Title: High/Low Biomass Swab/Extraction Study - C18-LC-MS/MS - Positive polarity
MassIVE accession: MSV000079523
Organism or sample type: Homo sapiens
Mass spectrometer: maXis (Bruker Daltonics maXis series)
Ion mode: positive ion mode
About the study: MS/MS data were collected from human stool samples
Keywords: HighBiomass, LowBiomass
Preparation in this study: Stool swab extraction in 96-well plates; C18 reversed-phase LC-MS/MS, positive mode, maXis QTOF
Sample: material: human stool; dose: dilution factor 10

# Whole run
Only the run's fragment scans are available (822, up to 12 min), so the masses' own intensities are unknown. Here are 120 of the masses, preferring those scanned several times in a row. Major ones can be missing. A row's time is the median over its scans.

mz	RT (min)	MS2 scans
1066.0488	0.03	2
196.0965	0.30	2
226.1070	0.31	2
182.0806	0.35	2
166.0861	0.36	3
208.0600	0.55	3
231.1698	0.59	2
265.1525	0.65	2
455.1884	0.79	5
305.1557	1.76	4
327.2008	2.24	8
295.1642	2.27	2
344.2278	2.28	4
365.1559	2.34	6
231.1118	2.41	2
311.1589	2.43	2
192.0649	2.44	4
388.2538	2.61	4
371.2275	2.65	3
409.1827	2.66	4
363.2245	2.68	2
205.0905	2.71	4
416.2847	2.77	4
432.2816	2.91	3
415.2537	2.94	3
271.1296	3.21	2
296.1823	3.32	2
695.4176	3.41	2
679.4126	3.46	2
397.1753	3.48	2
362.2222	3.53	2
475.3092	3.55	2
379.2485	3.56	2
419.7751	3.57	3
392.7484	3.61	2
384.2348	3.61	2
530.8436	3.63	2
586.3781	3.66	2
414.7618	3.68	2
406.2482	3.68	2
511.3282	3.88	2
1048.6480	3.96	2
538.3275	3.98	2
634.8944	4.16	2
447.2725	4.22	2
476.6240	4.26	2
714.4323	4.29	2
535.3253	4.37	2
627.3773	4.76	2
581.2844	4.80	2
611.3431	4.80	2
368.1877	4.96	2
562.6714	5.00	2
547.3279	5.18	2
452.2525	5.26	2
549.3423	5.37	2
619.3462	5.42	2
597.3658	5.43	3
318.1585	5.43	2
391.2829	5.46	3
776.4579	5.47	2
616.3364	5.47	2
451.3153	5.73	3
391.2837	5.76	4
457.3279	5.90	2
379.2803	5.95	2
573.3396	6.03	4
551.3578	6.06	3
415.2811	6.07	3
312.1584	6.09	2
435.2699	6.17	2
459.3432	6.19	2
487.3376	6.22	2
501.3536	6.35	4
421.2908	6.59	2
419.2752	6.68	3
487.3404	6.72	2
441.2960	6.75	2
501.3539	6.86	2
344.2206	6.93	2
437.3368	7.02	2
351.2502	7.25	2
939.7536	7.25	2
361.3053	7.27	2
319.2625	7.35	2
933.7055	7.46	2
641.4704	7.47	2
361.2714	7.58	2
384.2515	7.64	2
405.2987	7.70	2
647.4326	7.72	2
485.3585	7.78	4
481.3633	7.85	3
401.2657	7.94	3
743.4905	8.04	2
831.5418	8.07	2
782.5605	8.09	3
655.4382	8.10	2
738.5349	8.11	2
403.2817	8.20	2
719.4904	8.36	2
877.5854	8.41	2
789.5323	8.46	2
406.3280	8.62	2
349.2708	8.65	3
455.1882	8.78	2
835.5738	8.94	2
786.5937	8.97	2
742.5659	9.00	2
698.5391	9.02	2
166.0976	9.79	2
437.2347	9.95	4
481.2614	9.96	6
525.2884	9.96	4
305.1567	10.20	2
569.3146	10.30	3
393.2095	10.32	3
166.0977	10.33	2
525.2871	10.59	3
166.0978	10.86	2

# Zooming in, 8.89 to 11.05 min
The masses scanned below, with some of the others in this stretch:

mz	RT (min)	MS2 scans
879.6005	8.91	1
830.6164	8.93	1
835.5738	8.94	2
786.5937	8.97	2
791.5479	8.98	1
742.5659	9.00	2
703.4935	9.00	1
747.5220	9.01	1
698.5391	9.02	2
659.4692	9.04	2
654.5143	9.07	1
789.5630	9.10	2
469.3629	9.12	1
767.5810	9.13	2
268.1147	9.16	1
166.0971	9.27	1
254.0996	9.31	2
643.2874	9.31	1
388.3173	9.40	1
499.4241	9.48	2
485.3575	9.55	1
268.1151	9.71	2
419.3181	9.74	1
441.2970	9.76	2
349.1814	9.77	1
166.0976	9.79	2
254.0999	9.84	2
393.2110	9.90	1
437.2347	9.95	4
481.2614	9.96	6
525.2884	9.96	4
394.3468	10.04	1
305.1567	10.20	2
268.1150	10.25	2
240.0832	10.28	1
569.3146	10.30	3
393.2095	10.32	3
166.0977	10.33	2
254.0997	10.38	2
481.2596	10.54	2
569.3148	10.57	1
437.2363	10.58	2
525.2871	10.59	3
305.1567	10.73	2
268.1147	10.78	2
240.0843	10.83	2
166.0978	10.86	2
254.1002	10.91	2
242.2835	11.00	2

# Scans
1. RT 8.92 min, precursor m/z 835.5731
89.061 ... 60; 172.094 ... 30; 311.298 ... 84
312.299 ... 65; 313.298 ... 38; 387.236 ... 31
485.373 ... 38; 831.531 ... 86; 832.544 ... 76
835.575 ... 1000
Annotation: Ion formula C42H84NaO14+; adduct and structure open. Another ion of the same compound would help confirm this.

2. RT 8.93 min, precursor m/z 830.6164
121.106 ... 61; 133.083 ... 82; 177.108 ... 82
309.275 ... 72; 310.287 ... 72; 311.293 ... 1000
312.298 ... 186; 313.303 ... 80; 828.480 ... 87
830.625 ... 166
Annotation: Tentatively CCCCCCCCCCCCCCCCCC(=O)OCCOCCOCCOCCOCCOCCOCCOCCOCCOCCOCCOCCO or a related isomer (C42H84O14, [M+NH4]+). Confidence 0.68. Likely class: Fatty Acyls. This scan alone may not settle the call.
Annotated peaks: m/z 311.293 C20H39O2+; m/z 830.625 precursor

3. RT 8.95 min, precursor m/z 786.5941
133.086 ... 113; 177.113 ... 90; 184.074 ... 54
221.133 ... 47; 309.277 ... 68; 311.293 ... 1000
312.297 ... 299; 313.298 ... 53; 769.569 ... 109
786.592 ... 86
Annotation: Tentatively CCCCCCCCCCCCCCCCCC(=O)OCCOCCOCCOCCOCCOCCOCCOCCOCCOCCOCCO or a related isomer (C40H80O13, [M+NH4]+). This scan alone may not settle the call. Confidence 0.62.
Annotated peaks: m/z 133.086 C6H13O3+; m/z 309.277 C20H37O2+; m/z 311.293 C20H39O2+; m/z 786.592 precursor

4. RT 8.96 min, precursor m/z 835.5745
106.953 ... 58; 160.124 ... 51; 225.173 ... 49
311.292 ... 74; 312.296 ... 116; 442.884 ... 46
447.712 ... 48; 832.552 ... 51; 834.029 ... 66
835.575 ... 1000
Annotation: Elutes with scan 2, and together they fit one molecule, C42H84O14, as [M+NH4]+ there and [M+Na]+ here. The ion is then C42H84NaO14+.

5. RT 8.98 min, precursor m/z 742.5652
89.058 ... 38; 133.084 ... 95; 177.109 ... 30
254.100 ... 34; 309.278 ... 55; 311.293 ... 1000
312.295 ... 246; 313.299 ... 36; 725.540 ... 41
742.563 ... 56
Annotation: Tentatively CCCCCCCCCCCCCCCCCC(=O)OCCOCCOCCOCCOCCOCCOCCOCCOCCOCCO or a related isomer (C38H76O12, [M+NH4]+). Confidence 0.65. Likely class: Fatty Acyls.
Annotated peaks: m/z 309.278 C20H37O2+; m/z 311.293 C20H39O2+; m/z 725.540 C38H77O12+ (NH3 lost); m/z 742.563 precursor

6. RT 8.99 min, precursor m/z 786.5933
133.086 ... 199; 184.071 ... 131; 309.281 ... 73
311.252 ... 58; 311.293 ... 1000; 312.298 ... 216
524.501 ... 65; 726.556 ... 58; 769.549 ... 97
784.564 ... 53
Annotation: Tentatively CCCCCCCCCCCCCCCCCC(=O)OCCOCCOCCOCCOCCOCCOCCOCCOCCOCCOCCO or a related isomer (C40H80O13, [M+NH4]+). This scan alone may not settle the call. Confidence 0.59.
Annotated peaks: m/z 133.086 C6H13O3+; m/z 311.293 C20H39O2+

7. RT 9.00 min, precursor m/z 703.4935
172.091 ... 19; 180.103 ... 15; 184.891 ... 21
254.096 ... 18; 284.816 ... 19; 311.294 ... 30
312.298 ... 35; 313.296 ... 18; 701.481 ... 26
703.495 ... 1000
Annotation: Ion formula probably C36H72NaO11+. Another ion of the same compound would help confirm this.

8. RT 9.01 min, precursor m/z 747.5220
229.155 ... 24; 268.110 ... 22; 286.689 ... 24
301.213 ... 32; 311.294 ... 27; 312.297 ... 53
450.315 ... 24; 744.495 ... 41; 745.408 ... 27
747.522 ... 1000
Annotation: Comes out with scan 5, and together they fit one molecule, C38H76O12, as [M+NH4]+ there and [M+Na]+ here. That would make the ion C38H76NaO12+.

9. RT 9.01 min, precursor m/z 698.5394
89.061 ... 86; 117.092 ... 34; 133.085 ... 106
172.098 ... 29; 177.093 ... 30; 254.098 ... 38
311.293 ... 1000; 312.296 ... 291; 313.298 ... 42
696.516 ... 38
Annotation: Tentatively CCCCCCCCCCCCCCCCCC(=O)OCCOCCOCCOCCOCCOCCOCCOCCOCCO or a related isomer (C36H72O11, [M+NH4]+). Confidence 0.64. Likely class: Fatty Acyls. This scan alone may not settle the call.
Annotated peaks: m/z 133.085 C6H13O3+; m/z 311.293 C20H39O2+

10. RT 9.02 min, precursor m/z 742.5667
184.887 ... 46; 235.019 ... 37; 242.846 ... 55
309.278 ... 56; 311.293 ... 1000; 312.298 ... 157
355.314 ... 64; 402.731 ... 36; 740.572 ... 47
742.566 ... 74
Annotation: Ion formula probably C38H80NO12+. Confidence 0.52.
Chance of each structure for C38H76O12 [M+NH4]+: 0.10 CCCCCCCCCCCCCCCCCC(=O)OCCOCCOCCOCCOCCOCCOCCOCCOCCOCCO; 0.90 other
Annotated peaks: m/z 309.278 C20H37O2+; m/z 311.293 C20H39O2+; m/z 742.566 precursor

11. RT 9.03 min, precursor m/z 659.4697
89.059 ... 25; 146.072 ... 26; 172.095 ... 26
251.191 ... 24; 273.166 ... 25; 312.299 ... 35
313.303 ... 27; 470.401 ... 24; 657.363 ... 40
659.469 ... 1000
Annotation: Ion formula probably C34H68NaO10+. Another ion of the same compound would help confirm this.

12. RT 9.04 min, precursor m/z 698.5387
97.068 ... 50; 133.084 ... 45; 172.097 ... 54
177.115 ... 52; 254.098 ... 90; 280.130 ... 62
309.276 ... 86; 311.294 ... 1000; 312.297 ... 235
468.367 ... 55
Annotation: Likely formula C36H72O11 ([M+NH4]+, ion C36H76NO11+). Confidence 0.76.
Chance of each structure for C36H72O11 [M+NH4]+: 0.44 CCCCCCCCCCCCCCCCCC(=O)OCCOCCOCCOCCOCCOCCOCCOCCOCCO; 0.05 CCCCCCCCCCCC(=O)OCCOCCOCCOCCOCCOCCOCCOCCOCCOCCCCCC; 0.51 other
Annotated peaks: m/z 172.097 C8H14NO3+; m/z 309.276 C20H37O2+; m/z 311.294 C20H39O2+

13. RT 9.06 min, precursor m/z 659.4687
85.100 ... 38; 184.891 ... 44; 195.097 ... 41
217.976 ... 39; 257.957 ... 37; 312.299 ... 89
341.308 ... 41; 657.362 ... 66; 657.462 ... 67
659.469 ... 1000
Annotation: Ion formula probably C34H68NaO10+. Another ion of the same compound would help confirm this.

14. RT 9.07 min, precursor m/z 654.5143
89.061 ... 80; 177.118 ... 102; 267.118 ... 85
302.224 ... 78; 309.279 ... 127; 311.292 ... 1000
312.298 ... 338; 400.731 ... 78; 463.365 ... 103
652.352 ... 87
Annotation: Tentatively CCCCCCCCCCCCCCCCCC(=O)OCCOCCOCCOCCOCCOCCOCCOCCO or a related isomer (C34H68O10, [M+NH4]+). Confidence 0.50.
Chance of each structure for C34H68O10 [M+NH4]+: 0.40 CCCCCCCCCCCCCCCCCC(=O)OCCOCCOCCOCCOCCOCCOCCOCCO; 0.04 CC(C)CCCCCCCCCCCCCCC(=O)OCCOCCOCCOCCOCCOCCOCCOCCO; 0.56 other
Annotated peaks: m/z 309.279 C20H37O2+; m/z 311.292 C20H39O2+

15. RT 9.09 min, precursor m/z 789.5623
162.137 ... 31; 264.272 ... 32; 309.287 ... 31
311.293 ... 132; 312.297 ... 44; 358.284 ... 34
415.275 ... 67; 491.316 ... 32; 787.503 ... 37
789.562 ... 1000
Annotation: Ion formula C48H78NaO7+; adduct and structure open. Another ion of the same compound would help confirm this.

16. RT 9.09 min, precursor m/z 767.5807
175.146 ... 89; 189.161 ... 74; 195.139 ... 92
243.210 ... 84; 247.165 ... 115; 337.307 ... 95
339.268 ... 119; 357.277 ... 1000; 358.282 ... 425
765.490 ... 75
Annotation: Tentatively CC(CCC(=O)OC1CCC2(C)C(CCC3C2CC(O)C2(C)C(C(C)CCC(=O)O)CCC32)C1)C1CCC2C3CCC4CC(O)CCC4(C)C3CC(O)C12C or a related isomer (C48H78O7, [M+H]+). Confidence 0.50. Likely class: Steroids and steroid derivatives.
Annotated peaks: m/z 243.210 C18H27+; m/z 337.307 C22H41O2+; m/z 339.268 C24H35O+; m/z 357.277 C24H37O2+

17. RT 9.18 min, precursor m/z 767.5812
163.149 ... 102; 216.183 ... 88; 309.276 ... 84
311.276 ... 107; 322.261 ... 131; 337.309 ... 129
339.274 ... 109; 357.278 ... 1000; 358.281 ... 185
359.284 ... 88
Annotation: Ion formula probably C48H79O7+. Confidence 0.61. Likely class: Steroids and steroid derivatives.
Annotated peaks: m/z 309.276 C20H37O2+; m/z 337.309 C22H41O2+; m/z 357.278 C24H37O2+

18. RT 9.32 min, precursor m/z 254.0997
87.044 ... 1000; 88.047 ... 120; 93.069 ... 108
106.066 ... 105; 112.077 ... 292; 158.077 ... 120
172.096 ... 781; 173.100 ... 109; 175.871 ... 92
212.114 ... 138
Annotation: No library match. No confident formula. By mass alone: 93.069 C7H9+, 87.044 C4H7O2+.

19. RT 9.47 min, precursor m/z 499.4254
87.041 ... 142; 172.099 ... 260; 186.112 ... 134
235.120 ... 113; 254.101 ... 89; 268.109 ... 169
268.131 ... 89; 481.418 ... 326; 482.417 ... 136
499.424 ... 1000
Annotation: Ion formula probably C32H55N2O2+. This scan alone may not settle the call.

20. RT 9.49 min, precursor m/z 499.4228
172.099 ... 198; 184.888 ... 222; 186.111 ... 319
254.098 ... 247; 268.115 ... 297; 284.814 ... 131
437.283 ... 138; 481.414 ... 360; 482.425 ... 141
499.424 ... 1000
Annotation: Ion formula probably C32H55N2O2+. This scan alone may not settle the call.

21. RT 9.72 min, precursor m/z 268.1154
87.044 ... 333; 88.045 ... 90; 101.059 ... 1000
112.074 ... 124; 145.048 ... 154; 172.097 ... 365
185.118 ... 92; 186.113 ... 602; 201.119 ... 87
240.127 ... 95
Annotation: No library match. No confident formula. By mass alone: 172.097 C8H14NO3+, 87.044 C4H7O2+.

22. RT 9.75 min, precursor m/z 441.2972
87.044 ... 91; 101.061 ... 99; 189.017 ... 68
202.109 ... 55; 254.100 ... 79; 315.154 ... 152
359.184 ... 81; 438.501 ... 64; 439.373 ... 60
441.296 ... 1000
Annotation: Tentatively Diisononyl phthalate, CC(C)CCCCCCOC(=O)c1ccccc1C(=O)OCCCCCCC(C)C or a related isomer (C26H42O4, [M+Na]+).

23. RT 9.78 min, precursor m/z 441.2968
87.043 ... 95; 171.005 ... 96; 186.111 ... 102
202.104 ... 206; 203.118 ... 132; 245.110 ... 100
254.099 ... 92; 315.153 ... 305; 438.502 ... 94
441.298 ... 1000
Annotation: Ion formula probably C26H42NaO4+.

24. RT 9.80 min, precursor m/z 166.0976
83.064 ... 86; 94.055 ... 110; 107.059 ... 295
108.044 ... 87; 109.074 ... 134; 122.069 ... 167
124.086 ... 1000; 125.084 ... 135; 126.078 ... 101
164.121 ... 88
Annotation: Ion formula probably C8H12N3O+. This scan alone may not settle the call. Confidence 0.71.
Annotated peaks: m/z 107.059 C6H7N2+ (C2H5NO lost); m/z 108.044 C6H6NO+ (C2H6N2 lost); m/z 124.086 C6H10N3+ (C2H2O lost)

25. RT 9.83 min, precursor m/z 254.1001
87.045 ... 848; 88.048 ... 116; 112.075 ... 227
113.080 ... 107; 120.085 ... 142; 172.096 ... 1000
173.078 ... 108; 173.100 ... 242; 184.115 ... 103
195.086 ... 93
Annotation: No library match. No confident formula. By mass alone: 172.096 C8H14NO3+.

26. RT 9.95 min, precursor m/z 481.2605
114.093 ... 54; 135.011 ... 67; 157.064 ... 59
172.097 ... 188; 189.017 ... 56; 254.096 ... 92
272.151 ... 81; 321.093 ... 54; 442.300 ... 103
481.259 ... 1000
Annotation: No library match. No confident formula. By mass alone: 172.097 C8H14NO3+.

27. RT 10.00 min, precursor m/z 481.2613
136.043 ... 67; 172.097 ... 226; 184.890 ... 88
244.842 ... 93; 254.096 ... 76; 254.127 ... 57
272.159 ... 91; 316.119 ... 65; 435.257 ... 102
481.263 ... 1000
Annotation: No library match. No confident formula. Losses from the precursor: CH2O2 to 435.257. By mass alone: 172.097 C8H14NO3+.

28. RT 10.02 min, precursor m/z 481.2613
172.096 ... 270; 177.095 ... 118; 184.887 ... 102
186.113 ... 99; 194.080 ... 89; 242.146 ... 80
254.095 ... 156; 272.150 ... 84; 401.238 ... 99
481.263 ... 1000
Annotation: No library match. No confident formula.

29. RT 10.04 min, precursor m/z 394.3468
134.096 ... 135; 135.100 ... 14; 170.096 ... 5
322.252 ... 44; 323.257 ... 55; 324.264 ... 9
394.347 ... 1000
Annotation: [M+H]+ of C28H43N, probably DODPA, CC(C)(C)CC(C)(C)c1ccc(Nc2ccc(C(C)(C)CC(C)(C)C)cc2)cc1. Confidence 0.71.
Chance of each structure for C28H43N [M+H]+: 0.71 DODPA, CC(C)(C)CC(C)(C)c1ccc(Nc2ccc(C(C)(C)CC(C)(C)C)cc2)cc1; 0.12 CCCCCC(C)(C)c1ccc(Nc2ccc(C(C)(C)CCCCC)cc2)cc1; 0.04 CCC(C)(C)C(C)(C)c1ccc(Nc2ccc(C(C)(C)C(C)(C)CC)cc2)cc1; 0.13 other
Annotated peaks: m/z 134.096 C9H12N+; m/z 322.252 C23H32N+ from *C(C)(C)c1ccc(Nc2ccc(C(C)(C)CC(C)(C)C)cc2)cc1; m/z 394.347 precursor

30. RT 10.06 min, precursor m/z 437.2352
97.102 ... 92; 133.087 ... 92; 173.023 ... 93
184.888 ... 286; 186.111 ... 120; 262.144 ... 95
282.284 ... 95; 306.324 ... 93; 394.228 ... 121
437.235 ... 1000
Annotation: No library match. No confident formula. Losses from the precursor: HNCO to 394.228. By mass alone: 97.102 C7H13+.

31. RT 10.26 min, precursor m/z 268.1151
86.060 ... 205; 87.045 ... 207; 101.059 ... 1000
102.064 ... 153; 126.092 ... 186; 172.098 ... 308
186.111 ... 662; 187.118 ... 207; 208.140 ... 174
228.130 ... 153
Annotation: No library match. No confident formula. By mass alone: 126.092 C7H12NO+, 101.059 C5H9O2+, 86.060 C4H8NO+.

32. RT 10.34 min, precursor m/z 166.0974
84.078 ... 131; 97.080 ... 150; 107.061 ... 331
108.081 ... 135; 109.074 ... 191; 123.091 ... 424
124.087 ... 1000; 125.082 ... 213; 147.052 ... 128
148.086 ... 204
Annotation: Ion formula probably C8H12N3O+. Confidence 0.58.
Annotated peaks: m/z 108.081 C7H10N+ (CH2N2O lost); m/z 123.091 C7H11N2+ (HNCO lost); m/z 124.087 C6H10N3+ (C2H2O lost); m/z 148.086 C8H10N3+ (H2O lost)

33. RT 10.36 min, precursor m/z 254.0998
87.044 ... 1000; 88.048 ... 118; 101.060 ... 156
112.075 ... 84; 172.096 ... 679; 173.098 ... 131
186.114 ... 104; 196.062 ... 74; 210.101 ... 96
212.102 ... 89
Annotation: Ion formula probably C10H17NNaO5+. This scan alone may not settle the call. Confidence 0.62.
Chance of each structure for C10H17NO5 [M+Na]+: 0.28 2-[acetyl(2-acetyloxyethyl)amino]ethyl acetate, CC(=O)OCCN(CCOC(C)=O)C(C)=O; 0.72 other
Annotated peaks: m/z 87.044 C4H7O2+ (C6H10NNaO3 lost); m/z 101.060 C5H9O2+ (C5H8NNaO3 lost); m/z 112.075 C6H10NO+ (C4H7NaO4 lost); m/z 172.096 C8H14NO3+ (C2H3NaO2 lost)

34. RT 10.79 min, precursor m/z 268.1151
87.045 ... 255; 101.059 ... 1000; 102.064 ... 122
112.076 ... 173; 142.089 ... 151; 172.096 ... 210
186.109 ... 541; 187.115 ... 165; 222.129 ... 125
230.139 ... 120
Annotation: Ion formula probably C11H19NNaO5+. Confidence 0.54.
Annotated peaks: m/z 101.059 C5H9O2+ (C6H10NNaO3 lost); m/z 112.076 C6H10NO+ (C5H9NaO4 lost); m/z 172.096 C8H14NO3+ (C3H5NaO2 lost); m/z 186.109 C7H17NNaO3+ (C4H2O2 lost)

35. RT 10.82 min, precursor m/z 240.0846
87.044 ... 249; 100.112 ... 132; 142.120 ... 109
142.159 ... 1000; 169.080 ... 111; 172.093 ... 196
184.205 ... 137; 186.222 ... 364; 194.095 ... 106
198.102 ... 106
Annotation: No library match. No confident formula. By mass alone: 100.112 C6H14N+, 87.044 C4H7O2+.

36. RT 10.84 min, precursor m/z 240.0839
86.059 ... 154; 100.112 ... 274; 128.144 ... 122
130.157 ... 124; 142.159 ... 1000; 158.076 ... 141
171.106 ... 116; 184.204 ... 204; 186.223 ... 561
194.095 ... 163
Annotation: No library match. No confident formula. By mass alone: 100.112 C6H14N+.

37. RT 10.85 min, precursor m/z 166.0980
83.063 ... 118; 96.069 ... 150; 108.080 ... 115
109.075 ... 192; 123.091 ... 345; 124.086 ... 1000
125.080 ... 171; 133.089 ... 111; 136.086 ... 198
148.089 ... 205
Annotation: Ion formula probably C8H12N3O+. This scan alone may not settle the call. Confidence 0.66.
Annotated peaks: m/z 108.080 C7H10N+ (CH2N2O lost); m/z 109.075 C6H9N2+ (C2H3NO lost); m/z 123.091 C7H11N2+ (HNCO lost); m/z 124.086 C6H10N3+ (C2H2O lost); m/z 136.086 C7H10N3+ (CH2O lost)

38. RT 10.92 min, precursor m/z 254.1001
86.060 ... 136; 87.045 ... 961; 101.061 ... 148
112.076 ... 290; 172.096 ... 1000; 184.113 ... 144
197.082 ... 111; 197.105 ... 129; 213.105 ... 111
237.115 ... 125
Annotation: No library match. Ranked ion formulas (unconfirmed): C12H16NO5+ 0.18. By mass alone: 112.076 C6H10NO+, 87.045 C4H7O2+, 86.060 C4H8NO+.

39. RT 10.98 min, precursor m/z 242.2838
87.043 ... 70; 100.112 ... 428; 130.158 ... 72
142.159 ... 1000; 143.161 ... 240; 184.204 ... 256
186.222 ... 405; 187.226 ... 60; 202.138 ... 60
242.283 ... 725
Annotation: Tentatively Tetrabutylammonium, CCCC[N+](CCCC)(CCCC)CCCC (C16H36N, [M]+). Confidence 0.54. Likely class: Organonitrogen compounds. This scan alone may not settle the call.
Chance of each structure: 0.54 Tetrabutylammonium, CCCC[N+](CCCC)(CCCC)CCCC as [M]+; 0.07 Hexadecylamine, CCCCCCCCCCCCCCCCN as [M+H]+; 0.04 tributyl(2-methylpropyl)azanium, CCCC[N+](CCCC)(CCCC)CC(C)C as [M]+; 0.35 other
Annotated peaks: m/z 100.112 C6H14N+ (C10H22 lost); m/z 130.158 C8H20N+ (C8H16 lost); m/z 142.159 C9H20N+ (C7H16 lost); m/z 186.222 C12H28N+ (C4H8 lost); m/z 242.283 precursor

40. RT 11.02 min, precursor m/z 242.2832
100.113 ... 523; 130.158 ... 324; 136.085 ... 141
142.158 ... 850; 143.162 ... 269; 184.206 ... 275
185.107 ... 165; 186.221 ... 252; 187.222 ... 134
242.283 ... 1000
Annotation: Tentatively Tetrabutylammonium, CCCC[N+](CCCC)(CCCC)CCCC (C16H36N, [M]+).

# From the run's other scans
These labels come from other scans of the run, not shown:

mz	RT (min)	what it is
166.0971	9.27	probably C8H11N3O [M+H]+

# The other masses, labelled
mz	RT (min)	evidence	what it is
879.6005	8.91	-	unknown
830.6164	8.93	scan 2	tentatively CCCCCCCCCCCCCCCCCC(=O)OCCOCCOCCOCCOCCOCCOCCOCCOCCOCCOCCOCCO or an isomer, C42H84O14 [M+NH4]+, usually a lab contaminant
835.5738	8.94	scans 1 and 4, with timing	probably [M+Na]+ of the molecule that gives 830.6164 (C42H84O14), usually a lab contaminant
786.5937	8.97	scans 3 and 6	tentatively CCCCCCCCCCCCCCCCCC(=O)OCCOCCOCCOCCOCCOCCOCCOCCOCCOCCOCCO or an isomer, C40H80O13 [M+NH4]+, usually a lab contaminant
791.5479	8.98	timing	probably [M+Na]+ of the molecule that gives 786.5937 (C40H80O13), usually a lab contaminant
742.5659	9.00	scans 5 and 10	tentatively CCCCCCCCCCCCCCCCCC(=O)OCCOCCOCCOCCOCCOCCOCCOCCOCCOCCO or an isomer, C38H76O12 [M+NH4]+, usually a lab contaminant
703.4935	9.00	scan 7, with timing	probably [M+Na]+ of the molecule that gives 698.5391 (C36H72O11), usually a lab contaminant
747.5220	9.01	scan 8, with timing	probably [M+Na]+ of the molecule that gives 742.5659 (C38H76O12), usually a lab contaminant
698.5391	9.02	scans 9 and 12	tentatively CCCCCCCCCCCCCCCCCC(=O)OCCOCCOCCOCCOCCOCCOCCOCCOCCO or an isomer, C36H72O11 [M+NH4]+, usually a lab contaminant
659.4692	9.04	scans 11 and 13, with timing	probably [M+Na]+ of the molecule that gives 654.5143 (C34H68O10), usually a lab contaminant
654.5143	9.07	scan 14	tentatively CCCCCCCCCCCCCCCCCC(=O)OCCOCCOCCOCCOCCOCCOCCOCCO or an isomer, C34H68O10 [M+NH4]+, usually a lab contaminant
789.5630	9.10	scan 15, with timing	probably [M+Na]+ of the molecule that gives 767.5810 (C48H78O7)
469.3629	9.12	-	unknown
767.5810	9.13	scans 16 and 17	tentatively CC(CCC(=O)OC1CCC2(C)C(CCC3C2CC(O)C2(C)C(C(C)CCC(=O)O)CCC32)C1)C1CCC2C3CCC4CC(O)CCC4(C)C3CC(O)C12C or an isomer, C48H78O7 [M+H]+
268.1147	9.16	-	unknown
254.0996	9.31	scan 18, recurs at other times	unknown (perhaps background, or a peak's tail)
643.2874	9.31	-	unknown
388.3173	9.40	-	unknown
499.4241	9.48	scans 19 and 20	tentatively C32H55N2O2+
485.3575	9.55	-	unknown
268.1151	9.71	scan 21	unknown
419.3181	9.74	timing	probably [M+H]+ of the molecule that gives 441.2970 (tentatively Diisononyl phthalate or an isomer), usually a lab contaminant
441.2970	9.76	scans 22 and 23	tentatively Diisononyl phthalate or an isomer, C26H42O4 [M+Na]+, usually a lab contaminant
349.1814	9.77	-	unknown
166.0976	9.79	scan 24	tentatively C8H12N3O+
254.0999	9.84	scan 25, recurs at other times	unknown (perhaps background, or a peak's tail)
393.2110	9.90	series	probably an ethoxylated polymer, one of a series with steps of C2H4O
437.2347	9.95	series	probably an ethoxylated polymer, one of a series with steps of C2H4O
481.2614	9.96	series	probably an ethoxylated polymer, one of a series with steps of C2H4O
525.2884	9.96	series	probably an ethoxylated polymer, one of a series with steps of C2H4O
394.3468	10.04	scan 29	likely DODPA, C28H43N [M+H]+, usually a lab contaminant
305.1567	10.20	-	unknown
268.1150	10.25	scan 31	unknown
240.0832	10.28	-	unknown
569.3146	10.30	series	probably an ethoxylated polymer, one of a series with steps of C2H4O
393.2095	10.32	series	probably an ethoxylated polymer, one of a series with steps of C2H4O
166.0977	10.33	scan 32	tentatively C8H12N3O+
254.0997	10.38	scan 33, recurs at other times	tentatively C10H17NNaO5+ (perhaps background, or a peak's tail)
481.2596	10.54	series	probably an ethoxylated polymer, one of a series with steps of C2H4O
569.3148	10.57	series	probably an ethoxylated polymer, one of a series with steps of C2H4O
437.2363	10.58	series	probably an ethoxylated polymer, one of a series with steps of C2H4O
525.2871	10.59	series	probably an ethoxylated polymer, one of a series with steps of C2H4O
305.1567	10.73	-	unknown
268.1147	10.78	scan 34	tentatively C11H19NNaO5+
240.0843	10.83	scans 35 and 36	unknown
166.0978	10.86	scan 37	tentatively C8H12N3O+
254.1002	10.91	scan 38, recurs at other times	unknown (perhaps background, or a peak's tail)
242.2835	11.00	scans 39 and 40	tentatively Tetrabutylammonium, C16H36N [M]+, usually a lab contaminant

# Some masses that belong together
- At 8.93 min, 2 masses probably come from one molecule, tentatively CCCCCCCCCCCCCCCCCC(=O)OCCOCCOCCOCCOCCOCCOCCOCCOCCOCCOCCOCCO or an isomer (C42H84O14), usually a lab contaminant: 830.6164 [M+NH4]+ and 835.5738 [M+Na]+.
- At 8.97 min, 2 masses probably come from one molecule, tentatively CCCCCCCCCCCCCCCCCC(=O)OCCOCCOCCOCCOCCOCCOCCOCCOCCOCCOCCO or an isomer (C40H80O13), usually a lab contaminant: 786.5937 [M+NH4]+ and 791.5479 [M+Na]+.
- At 9.00 min, 2 masses probably come from one molecule, tentatively CCCCCCCCCCCCCCCCCC(=O)OCCOCCOCCOCCOCCOCCOCCOCCOCCOCCO or an isomer (C38H76O12), usually a lab contaminant: 742.5659 [M+NH4]+ and 747.5220 [M+Na]+.
- At 9.02 min, 2 masses probably come from one molecule, tentatively CCCCCCCCCCCCCCCCCC(=O)OCCOCCOCCOCCOCCOCCOCCOCCOCCO or an isomer (C36H72O11), usually a lab contaminant: 698.5391 [M+NH4]+ and 703.4935 [M+Na]+.
- At 9.07 min, 2 masses probably come from one molecule, tentatively CCCCCCCCCCCCCCCCCC(=O)OCCOCCOCCOCCOCCOCCOCCOCCO or an isomer (C34H68O10), usually a lab contaminant: 654.5143 [M+NH4]+ and 659.4692 [M+Na]+.
- At 9.13 min, 2 masses probably come from one molecule, tentatively CC(CCC(=O)OC1CCC2(C)C(CCC3C2CC(O)C2(C)C(C(C)CCC(=O)O)CCC32)C1)C1CCC2C3CCC4CC(O)CCC4(C)C3CC(O)C12C or an isomer (C48H78O7): 767.5810 [M+H]+ and 789.5630 [M+Na]+.
- At 9.76 min, 2 masses probably come from one molecule, tentatively Diisononyl phthalate or an isomer (C26H42O4), usually a lab contaminant: 441.2970 [M+Na]+ and 419.3181 [M+H]+.